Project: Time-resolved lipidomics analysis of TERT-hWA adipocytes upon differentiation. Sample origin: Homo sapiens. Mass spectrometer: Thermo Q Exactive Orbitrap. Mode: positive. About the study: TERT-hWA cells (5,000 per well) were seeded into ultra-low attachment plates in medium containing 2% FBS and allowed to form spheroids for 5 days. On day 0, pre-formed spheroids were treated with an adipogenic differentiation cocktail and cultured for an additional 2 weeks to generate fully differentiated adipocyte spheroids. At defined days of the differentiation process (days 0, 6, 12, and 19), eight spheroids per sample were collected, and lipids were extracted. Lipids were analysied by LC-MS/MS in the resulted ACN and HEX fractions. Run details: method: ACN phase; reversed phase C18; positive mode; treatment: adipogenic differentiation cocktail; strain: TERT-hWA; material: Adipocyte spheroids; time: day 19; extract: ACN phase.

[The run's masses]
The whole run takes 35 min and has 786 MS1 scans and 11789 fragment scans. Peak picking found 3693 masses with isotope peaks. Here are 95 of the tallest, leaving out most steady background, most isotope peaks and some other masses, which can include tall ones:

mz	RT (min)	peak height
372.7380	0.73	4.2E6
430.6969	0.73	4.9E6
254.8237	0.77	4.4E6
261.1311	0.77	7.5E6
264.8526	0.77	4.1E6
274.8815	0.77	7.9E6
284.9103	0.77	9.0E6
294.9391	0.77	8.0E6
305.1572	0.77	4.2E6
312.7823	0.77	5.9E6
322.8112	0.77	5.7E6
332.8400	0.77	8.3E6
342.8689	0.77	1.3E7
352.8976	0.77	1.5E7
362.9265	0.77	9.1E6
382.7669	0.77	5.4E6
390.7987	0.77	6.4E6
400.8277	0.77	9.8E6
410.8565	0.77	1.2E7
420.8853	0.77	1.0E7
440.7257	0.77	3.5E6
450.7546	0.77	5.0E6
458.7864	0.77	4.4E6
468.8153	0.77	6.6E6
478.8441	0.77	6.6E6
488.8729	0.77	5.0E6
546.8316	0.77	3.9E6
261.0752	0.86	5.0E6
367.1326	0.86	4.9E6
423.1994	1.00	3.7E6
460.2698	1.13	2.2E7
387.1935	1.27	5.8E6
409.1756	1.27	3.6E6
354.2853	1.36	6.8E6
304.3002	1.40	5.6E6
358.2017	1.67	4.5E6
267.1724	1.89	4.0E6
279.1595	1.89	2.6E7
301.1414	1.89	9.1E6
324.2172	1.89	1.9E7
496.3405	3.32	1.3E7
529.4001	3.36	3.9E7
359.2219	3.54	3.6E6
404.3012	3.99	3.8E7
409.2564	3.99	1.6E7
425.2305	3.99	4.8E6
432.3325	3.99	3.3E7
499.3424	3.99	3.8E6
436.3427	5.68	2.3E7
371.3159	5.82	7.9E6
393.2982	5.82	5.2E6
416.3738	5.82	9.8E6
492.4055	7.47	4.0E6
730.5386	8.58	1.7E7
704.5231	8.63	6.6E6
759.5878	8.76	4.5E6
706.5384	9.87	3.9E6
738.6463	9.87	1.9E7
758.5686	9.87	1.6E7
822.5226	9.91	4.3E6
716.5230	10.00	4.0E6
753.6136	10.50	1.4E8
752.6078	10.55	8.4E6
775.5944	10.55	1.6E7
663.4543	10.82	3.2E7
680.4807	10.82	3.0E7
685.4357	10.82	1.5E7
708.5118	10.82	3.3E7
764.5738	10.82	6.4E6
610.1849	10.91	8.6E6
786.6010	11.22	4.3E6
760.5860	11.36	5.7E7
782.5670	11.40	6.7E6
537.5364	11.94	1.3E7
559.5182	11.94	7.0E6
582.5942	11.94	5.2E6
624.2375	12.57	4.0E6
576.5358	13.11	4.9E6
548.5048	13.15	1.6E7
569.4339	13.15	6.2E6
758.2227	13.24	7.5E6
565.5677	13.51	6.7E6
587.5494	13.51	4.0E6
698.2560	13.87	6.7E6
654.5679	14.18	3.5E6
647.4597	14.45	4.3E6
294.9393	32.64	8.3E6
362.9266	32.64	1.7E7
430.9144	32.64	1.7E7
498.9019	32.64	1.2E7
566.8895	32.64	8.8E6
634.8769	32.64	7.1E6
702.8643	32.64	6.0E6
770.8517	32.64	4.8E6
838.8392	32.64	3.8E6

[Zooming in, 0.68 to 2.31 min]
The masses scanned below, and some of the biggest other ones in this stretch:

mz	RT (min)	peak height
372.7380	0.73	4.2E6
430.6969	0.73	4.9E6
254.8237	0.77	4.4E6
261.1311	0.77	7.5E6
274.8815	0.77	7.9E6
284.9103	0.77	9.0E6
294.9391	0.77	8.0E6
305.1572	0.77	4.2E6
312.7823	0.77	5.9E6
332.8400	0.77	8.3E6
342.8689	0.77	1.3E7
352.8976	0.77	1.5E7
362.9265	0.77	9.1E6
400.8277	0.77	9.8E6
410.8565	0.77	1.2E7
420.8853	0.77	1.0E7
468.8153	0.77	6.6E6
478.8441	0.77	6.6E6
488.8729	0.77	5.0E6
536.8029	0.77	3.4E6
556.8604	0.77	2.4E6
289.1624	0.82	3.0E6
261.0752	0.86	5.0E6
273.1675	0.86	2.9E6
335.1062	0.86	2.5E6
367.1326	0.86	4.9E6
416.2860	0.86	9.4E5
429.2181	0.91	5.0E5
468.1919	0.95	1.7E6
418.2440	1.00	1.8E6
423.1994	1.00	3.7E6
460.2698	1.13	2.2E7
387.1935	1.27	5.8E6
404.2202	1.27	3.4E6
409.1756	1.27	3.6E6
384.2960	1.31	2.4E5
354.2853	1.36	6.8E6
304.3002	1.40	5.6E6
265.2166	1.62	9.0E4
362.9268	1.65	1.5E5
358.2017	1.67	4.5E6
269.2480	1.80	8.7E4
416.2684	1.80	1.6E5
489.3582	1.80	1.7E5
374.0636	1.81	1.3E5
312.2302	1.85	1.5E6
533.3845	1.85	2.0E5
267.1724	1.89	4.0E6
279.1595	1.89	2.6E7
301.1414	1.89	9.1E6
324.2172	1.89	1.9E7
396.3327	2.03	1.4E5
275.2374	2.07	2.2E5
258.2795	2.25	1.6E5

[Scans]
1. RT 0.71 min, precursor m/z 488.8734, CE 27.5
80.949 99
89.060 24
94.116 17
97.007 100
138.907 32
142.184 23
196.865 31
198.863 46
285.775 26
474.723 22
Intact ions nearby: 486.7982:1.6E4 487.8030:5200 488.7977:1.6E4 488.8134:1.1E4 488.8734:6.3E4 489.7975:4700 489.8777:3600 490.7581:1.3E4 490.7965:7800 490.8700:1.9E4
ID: Reads as inorganic or metal-containing ion.

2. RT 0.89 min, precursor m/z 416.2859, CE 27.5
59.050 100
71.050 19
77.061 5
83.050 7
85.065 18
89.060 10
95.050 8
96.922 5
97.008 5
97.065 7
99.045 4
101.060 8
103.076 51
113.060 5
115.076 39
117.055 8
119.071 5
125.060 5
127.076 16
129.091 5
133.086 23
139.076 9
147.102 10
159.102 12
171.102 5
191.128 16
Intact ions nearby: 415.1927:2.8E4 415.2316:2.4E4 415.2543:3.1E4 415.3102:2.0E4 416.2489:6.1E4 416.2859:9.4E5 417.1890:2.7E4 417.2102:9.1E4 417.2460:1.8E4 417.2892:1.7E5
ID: C18H42NO9+; most likely C18H38O9 as [M+NH4]+. No structure assigned.
Peaks:
- m/z 191.128 C9H19O4+
- m/z 171.102 C9H15O3+
- m/z 159.102 C8H15O3+
- m/z 147.102 C7H15O3+
- m/z 139.076 C8H11O2+
- m/z 133.086 C6H13O3+
- m/z 129.091 C7H13O2+
- m/z 127.076 C7H11O2+
- m/z 125.060 C7H9O2+
- m/z 119.071 C5H11O3+
- m/z 117.055 C5H9O3+
- m/z 115.076 C6H11O2+
- m/z 113.060 C6H9O2+
- m/z 103.076 C5H11O2+
- m/z 101.060 C5H9O2+
- m/z 99.045 C5H7O2+
- m/z 97.065 C6H9O+
- m/z 95.050 C6H7O+
- m/z 89.060 C4H9O2+
- m/z 85.065 C5H9O+
- m/z 83.050 C5H7O+
- m/z 77.061 C3H9O2+
- m/z 71.050 C4H7O+
- m/z 59.050 C3H7O+
Ranked candidates for C18H38O9 [M+NH4]+:
- COCC(OC)C(OC)C(OC)C(OC)C(OC)C(OC)C(COC)OC (in silico) (11%)
- COCC(OC)C(OC)C(COC)OC(COC)C(OC)C(COC)OC (in silico) (3%)
- other (86%)

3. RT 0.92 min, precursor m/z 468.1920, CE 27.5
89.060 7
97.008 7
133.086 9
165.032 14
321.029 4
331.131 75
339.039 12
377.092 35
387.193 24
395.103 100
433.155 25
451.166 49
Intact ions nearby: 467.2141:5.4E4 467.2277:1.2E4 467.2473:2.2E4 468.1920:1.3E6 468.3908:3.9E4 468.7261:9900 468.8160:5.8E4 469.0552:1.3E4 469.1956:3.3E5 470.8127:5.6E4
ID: C24H32NNaO5P+ fits the precursor's mass; [M+Na]+ of C24H32NO5P. Structure not assigned.
Peaks:
- m/z 451.166 C24H29NaO5P+ (NH3 lost)
- m/z 395.103 C20H21NaO5P+ (C4H11N lost)
- m/z 339.039 C16H13NaO5P+

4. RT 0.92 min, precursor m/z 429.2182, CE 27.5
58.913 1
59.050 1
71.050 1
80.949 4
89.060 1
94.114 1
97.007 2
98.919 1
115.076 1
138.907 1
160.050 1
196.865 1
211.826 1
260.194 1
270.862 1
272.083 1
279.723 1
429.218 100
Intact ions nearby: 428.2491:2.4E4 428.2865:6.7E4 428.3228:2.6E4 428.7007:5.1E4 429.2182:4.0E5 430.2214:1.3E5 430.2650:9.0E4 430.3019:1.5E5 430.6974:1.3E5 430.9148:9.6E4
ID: Low-mass fragments fit 115.076 C6H11O2+, 89.060 C4H9O2+. No confident formula. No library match.

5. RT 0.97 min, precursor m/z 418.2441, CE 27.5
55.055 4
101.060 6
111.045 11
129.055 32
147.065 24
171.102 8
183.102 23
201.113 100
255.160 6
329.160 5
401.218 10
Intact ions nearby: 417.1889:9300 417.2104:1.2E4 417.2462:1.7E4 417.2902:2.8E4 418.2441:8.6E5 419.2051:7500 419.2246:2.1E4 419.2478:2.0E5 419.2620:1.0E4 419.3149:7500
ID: C20H32O8, [M+NH4]+: (AA-BD)2 cylic or an isomer (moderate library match). O=C1CCCCC(=O)OCCCCOC(=O)CCCCC(=O)OCCCCO1.
Peaks:
- m/z 401.218 C20H33O8+ (NH3 lost)
- m/z 255.160 C14H23O4+
- m/z 201.113 C10H17O4+
- m/z 183.102 C10H15O3+
- m/z 147.065 C6H11O4+
- m/z 129.055 C6H9O3+
- m/z 111.045 C6H7O2+
- m/z 101.060 C5H9O2+
- m/z 55.055 C4H7+

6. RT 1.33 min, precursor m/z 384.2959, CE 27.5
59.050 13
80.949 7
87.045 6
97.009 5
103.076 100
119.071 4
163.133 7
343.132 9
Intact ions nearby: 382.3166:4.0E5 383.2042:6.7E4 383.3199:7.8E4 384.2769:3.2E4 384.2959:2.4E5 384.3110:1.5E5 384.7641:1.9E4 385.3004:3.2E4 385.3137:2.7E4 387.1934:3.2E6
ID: C18H42NO7+; most likely C18H38O7 as [M+NH4]+. No structure assigned. Class: Organooxygen compounds.
Peaks:
- m/z 163.133 C8H19O3+
- m/z 119.071 C5H11O3+
- m/z 103.076 C5H11O2+
- m/z 87.045 C4H7O2+
- m/z 59.050 C3H7O+
Ranked candidates for C18H38O7 [M+NH4]+:
- CCCCOCCOCCOCOCOCCOCCOCCCC (in silico) (21%)
- other (79%)

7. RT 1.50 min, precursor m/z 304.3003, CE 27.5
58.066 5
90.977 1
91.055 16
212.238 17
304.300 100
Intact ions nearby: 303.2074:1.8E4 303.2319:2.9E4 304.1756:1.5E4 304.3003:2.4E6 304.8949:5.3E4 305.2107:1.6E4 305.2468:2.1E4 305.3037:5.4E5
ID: The ion is C21H38N+.
Peaks:
- m/z 304.300 C21H38N+ (precursor)
- m/z 212.238 C14H30N+ (C7H8 lost)
- m/z 91.055 C7H7+
- m/z 58.066 C3H8N+

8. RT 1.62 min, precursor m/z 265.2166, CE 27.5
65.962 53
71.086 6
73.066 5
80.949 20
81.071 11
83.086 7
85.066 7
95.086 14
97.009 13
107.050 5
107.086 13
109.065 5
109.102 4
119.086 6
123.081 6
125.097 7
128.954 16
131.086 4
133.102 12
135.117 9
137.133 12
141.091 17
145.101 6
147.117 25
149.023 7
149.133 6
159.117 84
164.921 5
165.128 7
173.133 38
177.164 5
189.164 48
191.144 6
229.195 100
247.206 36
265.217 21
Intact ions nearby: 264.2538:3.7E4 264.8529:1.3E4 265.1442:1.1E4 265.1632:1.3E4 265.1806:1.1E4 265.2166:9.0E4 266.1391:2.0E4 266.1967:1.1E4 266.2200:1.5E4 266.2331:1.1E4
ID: The ion is C17H29O2+.
Peaks:
- m/z 265.217 C17H29O2+ (precursor)
- m/z 247.206 C17H27O+ (H2O lost)
- m/z 229.195 C17H25+ (2 H2O lost)
- m/z 191.144 C13H19O+ (C4H10O lost)
- m/z 189.164 C14H21+ (C3H8O2 lost)
- m/z 177.164 C13H21+ (C4H8O2 lost)
- m/z 165.128 C11H17O+
- m/z 149.133 C11H17+
- m/z 147.117 C11H15+
- m/z 145.101 C11H13+
- m/z 141.091 C8H13O2+
- m/z 137.133 C10H17+
- m/z 135.117 C10H15+
- m/z 133.102 C10H13+
- m/z 131.086 C10H11+
- m/z 125.097 C8H13O+
- m/z 123.081 C8H11O+
- m/z 119.086 C9H11+
- m/z 109.102 C8H13+
- m/z 109.065 C7H9O+
- m/z 107.086 C8H11+
- m/z 107.050 C7H7O+
- m/z 95.086 C7H11+
- m/z 85.066 C5H9O+
- m/z 83.086 C6H11+
- m/z 81.071 C6H9+
- m/z 73.066 C4H9O+
- m/z 71.086 C5H11+

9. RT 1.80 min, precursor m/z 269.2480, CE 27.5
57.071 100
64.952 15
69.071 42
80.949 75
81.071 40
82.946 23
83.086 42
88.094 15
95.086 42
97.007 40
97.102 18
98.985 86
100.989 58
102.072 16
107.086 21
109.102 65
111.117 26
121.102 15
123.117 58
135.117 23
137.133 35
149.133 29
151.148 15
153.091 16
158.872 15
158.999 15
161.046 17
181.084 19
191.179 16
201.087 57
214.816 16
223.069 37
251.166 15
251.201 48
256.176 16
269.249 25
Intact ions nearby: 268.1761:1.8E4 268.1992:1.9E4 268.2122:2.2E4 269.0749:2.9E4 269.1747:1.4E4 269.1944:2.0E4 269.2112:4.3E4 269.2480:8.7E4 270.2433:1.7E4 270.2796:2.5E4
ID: C17H33O2+; most likely C17H32O2 as [M+H]+. No structure assigned. The spectrum may be mixed.

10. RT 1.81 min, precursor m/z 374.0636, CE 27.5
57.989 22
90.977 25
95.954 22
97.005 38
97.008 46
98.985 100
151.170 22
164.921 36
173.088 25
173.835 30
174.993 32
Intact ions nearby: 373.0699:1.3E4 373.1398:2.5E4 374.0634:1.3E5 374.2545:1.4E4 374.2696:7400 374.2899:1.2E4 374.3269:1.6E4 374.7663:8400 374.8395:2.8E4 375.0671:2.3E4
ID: Reads as inorganic or metal-containing ion. This scan alone may not settle the call.

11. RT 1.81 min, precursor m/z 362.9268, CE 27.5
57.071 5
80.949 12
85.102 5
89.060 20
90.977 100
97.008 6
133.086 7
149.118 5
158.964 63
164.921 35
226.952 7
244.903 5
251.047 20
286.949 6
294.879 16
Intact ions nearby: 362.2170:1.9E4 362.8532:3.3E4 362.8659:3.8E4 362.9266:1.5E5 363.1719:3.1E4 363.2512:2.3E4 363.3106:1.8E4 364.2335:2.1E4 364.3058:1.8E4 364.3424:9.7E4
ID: Reads as salt cluster ion. The spectrum may be mixed.

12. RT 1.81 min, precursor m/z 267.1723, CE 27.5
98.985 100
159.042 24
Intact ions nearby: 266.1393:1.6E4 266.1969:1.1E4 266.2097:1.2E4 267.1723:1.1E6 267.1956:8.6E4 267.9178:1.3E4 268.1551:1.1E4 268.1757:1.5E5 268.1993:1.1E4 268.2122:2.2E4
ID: Likely Tributyl phosphate, CCCCOP(=O)(OCCCC)OCCCC or a close isomer (C12H27O4P, [M+H]+). Class: Organic phosphoric acids and derivatives.
Peaks:
- m/z 98.985 H4O4P+
Ranked candidates for C12H27O4P [M+H]+:
- Tributyl phosphate, CCCCOP(=O)(OCCCC)OCCCC (41%)
- Triisobutyl phosphate, CC(C)COP(=O)(OCC(C)C)OCC(C)C (4%)
- other (55%)

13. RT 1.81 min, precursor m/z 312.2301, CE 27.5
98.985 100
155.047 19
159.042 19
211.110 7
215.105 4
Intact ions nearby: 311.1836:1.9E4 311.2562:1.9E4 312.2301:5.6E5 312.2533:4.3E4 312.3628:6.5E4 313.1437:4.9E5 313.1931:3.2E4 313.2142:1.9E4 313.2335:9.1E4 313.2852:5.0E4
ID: C14H35NO4P+; most likely C14H31O4P as [M+NH4]+. No structure assigned.
Peaks:
- m/z 211.110 C8H20O4P+
- m/z 155.047 C4H12O4P+
- m/z 98.985 H4O4P+
Ranked candidates for C14H31O4P [M+NH4]+:
- dibutyl hexyl phosphate, CCCCCCOP(=O)(OCCCC)OCCCC (11%)
- butyl ethyl octyl phosphate, CCCCCCCCOP(=O)(OCC)OCCCC (4%)
- other (85%)

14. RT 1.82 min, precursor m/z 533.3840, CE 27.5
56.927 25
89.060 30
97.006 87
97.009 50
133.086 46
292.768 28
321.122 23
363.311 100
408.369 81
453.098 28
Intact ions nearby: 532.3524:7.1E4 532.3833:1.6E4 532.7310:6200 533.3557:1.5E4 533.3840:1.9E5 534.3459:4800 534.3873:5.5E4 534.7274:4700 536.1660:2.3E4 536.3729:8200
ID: Low-mass fragments fit 133.086 C6H13O3+, 89.060 C4H9O2+. Often a marker: 133.086 (polyethylene glycol unit), 89.060 (polyethylene glycol unit); isomers are possible. No confident formula. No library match.

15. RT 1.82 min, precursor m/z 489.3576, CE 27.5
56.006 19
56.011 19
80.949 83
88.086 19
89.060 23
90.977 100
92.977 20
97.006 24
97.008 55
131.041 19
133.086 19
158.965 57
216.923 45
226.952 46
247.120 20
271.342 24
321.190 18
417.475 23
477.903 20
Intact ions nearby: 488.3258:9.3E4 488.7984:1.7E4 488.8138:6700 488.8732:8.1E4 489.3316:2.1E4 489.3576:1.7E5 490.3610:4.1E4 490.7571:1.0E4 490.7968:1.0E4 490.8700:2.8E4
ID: Low-mass fragments fit 133.086 C6H13O3+, 89.060 C4H9O2+. Often a marker: 133.086 (polyethylene glycol unit), 89.060 (polyethylene glycol unit); isomers are possible. No confident formula. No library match.

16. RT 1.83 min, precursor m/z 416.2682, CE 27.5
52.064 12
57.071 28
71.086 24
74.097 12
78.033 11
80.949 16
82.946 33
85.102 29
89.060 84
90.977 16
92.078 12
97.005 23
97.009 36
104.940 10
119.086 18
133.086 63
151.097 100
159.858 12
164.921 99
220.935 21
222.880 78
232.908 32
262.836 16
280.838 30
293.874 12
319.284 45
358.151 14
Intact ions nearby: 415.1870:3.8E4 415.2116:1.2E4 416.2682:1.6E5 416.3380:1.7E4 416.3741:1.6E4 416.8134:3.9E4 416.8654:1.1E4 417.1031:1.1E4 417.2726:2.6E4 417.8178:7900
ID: Tentatively 2-[2-(2-dodecoxyethoxy)ethoxy]ethyl hydrogen sulfate, CCCCCCCCCCCCOCCOCCOCCOS(=O)(=O)O or a related isomer (C18H38O7S, [M+NH4]+). Some main peaks are unassigned, so the spectrum may be mixed.

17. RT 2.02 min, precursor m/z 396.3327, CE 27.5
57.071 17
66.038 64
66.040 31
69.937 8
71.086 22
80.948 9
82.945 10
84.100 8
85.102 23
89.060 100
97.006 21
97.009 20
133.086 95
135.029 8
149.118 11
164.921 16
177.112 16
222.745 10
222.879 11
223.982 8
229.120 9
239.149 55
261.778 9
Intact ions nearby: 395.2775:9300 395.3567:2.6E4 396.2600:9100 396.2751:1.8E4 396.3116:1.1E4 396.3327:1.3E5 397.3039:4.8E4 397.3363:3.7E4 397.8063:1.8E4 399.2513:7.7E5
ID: C20H46NO6+; most likely C20H42O6 as [M+NH4]+. No structure assigned.
Peaks:
- m/z 239.149 C10H23O6+
- m/z 177.112 C8H17O4+
- m/z 149.118 C7H17O3+
- m/z 135.029 C4H7O5+
- m/z 133.086 C6H13O3+
- m/z 89.060 C4H9O2+
- m/z 85.102 C6H13+
- m/z 71.086 C5H11+
- m/z 57.071 C4H9+
Ranked candidates for C20H42O6 [M+NH4]+:
- 2-[2-[2-[2-(2-decoxyethoxy)ethoxy]ethoxy]ethoxy]ethanol, CCCCCCCCCCOCCOCCOCCOCCOCCO (21%)
- CCCCCCCCC(C)OCCOCCOCCOCCOCCO (9%)
- other (70%)

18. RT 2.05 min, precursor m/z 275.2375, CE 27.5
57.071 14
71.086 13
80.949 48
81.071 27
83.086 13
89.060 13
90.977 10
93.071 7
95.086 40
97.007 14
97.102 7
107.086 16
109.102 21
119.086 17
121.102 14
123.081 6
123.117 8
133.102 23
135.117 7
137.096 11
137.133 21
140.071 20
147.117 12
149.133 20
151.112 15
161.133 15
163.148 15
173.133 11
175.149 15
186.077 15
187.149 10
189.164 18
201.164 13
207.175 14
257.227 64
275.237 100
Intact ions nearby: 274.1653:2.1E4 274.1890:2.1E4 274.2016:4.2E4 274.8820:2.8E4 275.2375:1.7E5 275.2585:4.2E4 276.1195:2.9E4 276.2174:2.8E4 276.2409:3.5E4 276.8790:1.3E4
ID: The ion is C19H31O+.
Peaks:
- m/z 275.237 C19H31O+ (precursor)
- m/z 257.227 C19H29+ (H2O lost)
- m/z 207.175 C14H23O+ (C5H8 lost)
- m/z 201.164 C15H21+ (C4H10O lost)
- m/z 189.164 C14H21+ (C5H10O lost)
- m/z 187.149 C14H19+ (C5H12O lost)
- m/z 175.149 C13H19+
- m/z 173.133 C13H17+
- m/z 163.148 C12H19+
- m/z 161.133 C12H17+
- m/z 151.112 C10H15O+
- m/z 149.133 C11H17+
- m/z 147.117 C11H15+
- m/z 137.133 C10H17+
- m/z 137.096 C9H13O+
- m/z 135.117 C10H15+
- m/z 133.102 C10H13+
- m/z 123.117 C9H15+
- m/z 123.081 C8H11O+
- m/z 121.102 C9H13+
- m/z 119.086 C9H11+
- m/z 109.102 C8H13+
- m/z 107.086 C8H11+
- m/z 97.102 C7H13+
- m/z 95.086 C7H11+
- m/z 93.071 C7H9+
- m/z 83.086 C6H11+
- m/z 81.071 C6H9+
- m/z 71.086 C5H11+
- m/z 57.071 C4H9+

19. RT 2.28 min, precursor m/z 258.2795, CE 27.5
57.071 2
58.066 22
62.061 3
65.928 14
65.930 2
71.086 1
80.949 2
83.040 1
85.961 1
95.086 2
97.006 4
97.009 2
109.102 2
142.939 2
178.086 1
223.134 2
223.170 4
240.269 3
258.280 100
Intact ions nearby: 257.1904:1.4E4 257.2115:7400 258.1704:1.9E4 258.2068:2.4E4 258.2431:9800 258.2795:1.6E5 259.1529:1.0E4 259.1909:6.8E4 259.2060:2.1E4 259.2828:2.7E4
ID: The ion is C16H36NO+.
Peaks:
- m/z 258.280 C16H36NO+ (precursor)
- m/z 240.269 C16H34N+ (H2O lost)
- m/z 109.102 C8H13+
- m/z 95.086 C7H11+
- m/z 71.086 C5H11+
- m/z 62.061 C2H8NO+
- m/z 58.066 C3H8N+
- m/z 57.071 C4H9+

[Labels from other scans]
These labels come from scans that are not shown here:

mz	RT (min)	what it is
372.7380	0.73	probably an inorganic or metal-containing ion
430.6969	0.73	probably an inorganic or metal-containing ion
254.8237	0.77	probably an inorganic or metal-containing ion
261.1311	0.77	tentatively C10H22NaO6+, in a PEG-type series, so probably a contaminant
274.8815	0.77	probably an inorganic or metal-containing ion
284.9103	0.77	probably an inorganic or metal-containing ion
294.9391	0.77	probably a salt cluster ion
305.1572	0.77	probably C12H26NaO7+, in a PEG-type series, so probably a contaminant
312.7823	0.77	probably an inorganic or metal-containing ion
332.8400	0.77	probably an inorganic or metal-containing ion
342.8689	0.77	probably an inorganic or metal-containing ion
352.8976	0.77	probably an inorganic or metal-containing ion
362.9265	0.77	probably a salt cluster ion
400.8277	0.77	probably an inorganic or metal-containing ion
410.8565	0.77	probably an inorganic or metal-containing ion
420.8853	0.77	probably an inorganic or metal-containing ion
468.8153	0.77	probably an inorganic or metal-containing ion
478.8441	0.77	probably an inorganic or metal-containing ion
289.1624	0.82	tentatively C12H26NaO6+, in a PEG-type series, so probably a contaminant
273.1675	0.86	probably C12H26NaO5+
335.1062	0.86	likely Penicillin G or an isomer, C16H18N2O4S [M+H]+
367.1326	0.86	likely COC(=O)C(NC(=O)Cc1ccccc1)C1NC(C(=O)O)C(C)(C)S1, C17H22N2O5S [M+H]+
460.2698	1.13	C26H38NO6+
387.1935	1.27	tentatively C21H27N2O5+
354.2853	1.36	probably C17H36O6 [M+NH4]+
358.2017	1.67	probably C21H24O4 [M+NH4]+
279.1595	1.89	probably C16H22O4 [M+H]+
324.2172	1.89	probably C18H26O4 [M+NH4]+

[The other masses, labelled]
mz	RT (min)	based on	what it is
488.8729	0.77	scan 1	probably an inorganic or metal-containing ion
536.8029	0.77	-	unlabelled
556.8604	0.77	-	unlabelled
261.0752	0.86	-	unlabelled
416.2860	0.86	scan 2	probably C18H38O9 [M+NH4]+, in a PEG-type series, so probably a contaminant
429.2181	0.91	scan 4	unlabelled
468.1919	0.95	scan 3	probably C24H32NO5P [M+Na]+
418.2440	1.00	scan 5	tentatively (AA-BD)2 cylic or an isomer, C20H32O8 [M+NH4]+, usually a lab contaminant
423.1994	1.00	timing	probably [M+Na]+ of the molecule that gives 418.2440 (tentatively (AA-BD)2 cylic or an isomer), usually a lab contaminant
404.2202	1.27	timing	probably [M+NH4]+ of the molecule that gives 387.1935 (tentatively C21H26N2O5)
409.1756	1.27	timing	probably [M+Na]+ of the molecule that gives 387.1935 (tentatively C21H26N2O5)
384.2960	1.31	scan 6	probably C18H38O7 [M+NH4]+
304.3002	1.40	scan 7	C21H38N+
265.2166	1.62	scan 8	C17H29O2+
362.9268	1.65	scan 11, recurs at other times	probably a salt cluster ion (perhaps background, or a peak's tail)
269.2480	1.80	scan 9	probably C17H32O2 [M+H]+ (the spectrum may be mixed)
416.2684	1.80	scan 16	tentatively 2-[2-(2-dodecoxyethoxy)ethoxy]ethyl hydrogen sulfate or an isomer, C18H38O7S [M+NH4]+ (the spectrum may be mixed), usually a lab contaminant
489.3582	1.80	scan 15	unlabelled
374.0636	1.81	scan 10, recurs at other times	probably an inorganic or metal-containing ion (perhaps background, or a peak's tail)
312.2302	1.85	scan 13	probably C14H31O4P [M+NH4]+
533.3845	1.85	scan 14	unlabelled
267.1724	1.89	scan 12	likely Tributyl phosphate or an isomer, C12H27O4P [M+H]+, usually a lab contaminant
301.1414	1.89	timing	probably [M+Na]+ of the molecule that gives 279.1595 (C16H22O4)
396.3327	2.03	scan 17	probably C20H42O6 [M+NH4]+
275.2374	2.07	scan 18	C19H31O+
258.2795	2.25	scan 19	C16H36NO+

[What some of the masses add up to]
- At 1.00 min, 2 masses probably come from one molecule, tentatively (AA-BD)2 cylic or an isomer (C20H32O8), usually a lab contaminant: 418.2440 [M+NH4]+ and 423.1994 [M+Na]+.
- At 1.27 min, 3 masses probably come from one molecule, C21H26N2O5: 387.1935 [M+H]+, 409.1756 [M+Na]+ and 404.2202 [M+NH4]+.
- At 1.89 min, 2 masses probably come from one molecule, C16H22O4: 279.1595 [M+H]+ and 301.1414 [M+Na]+.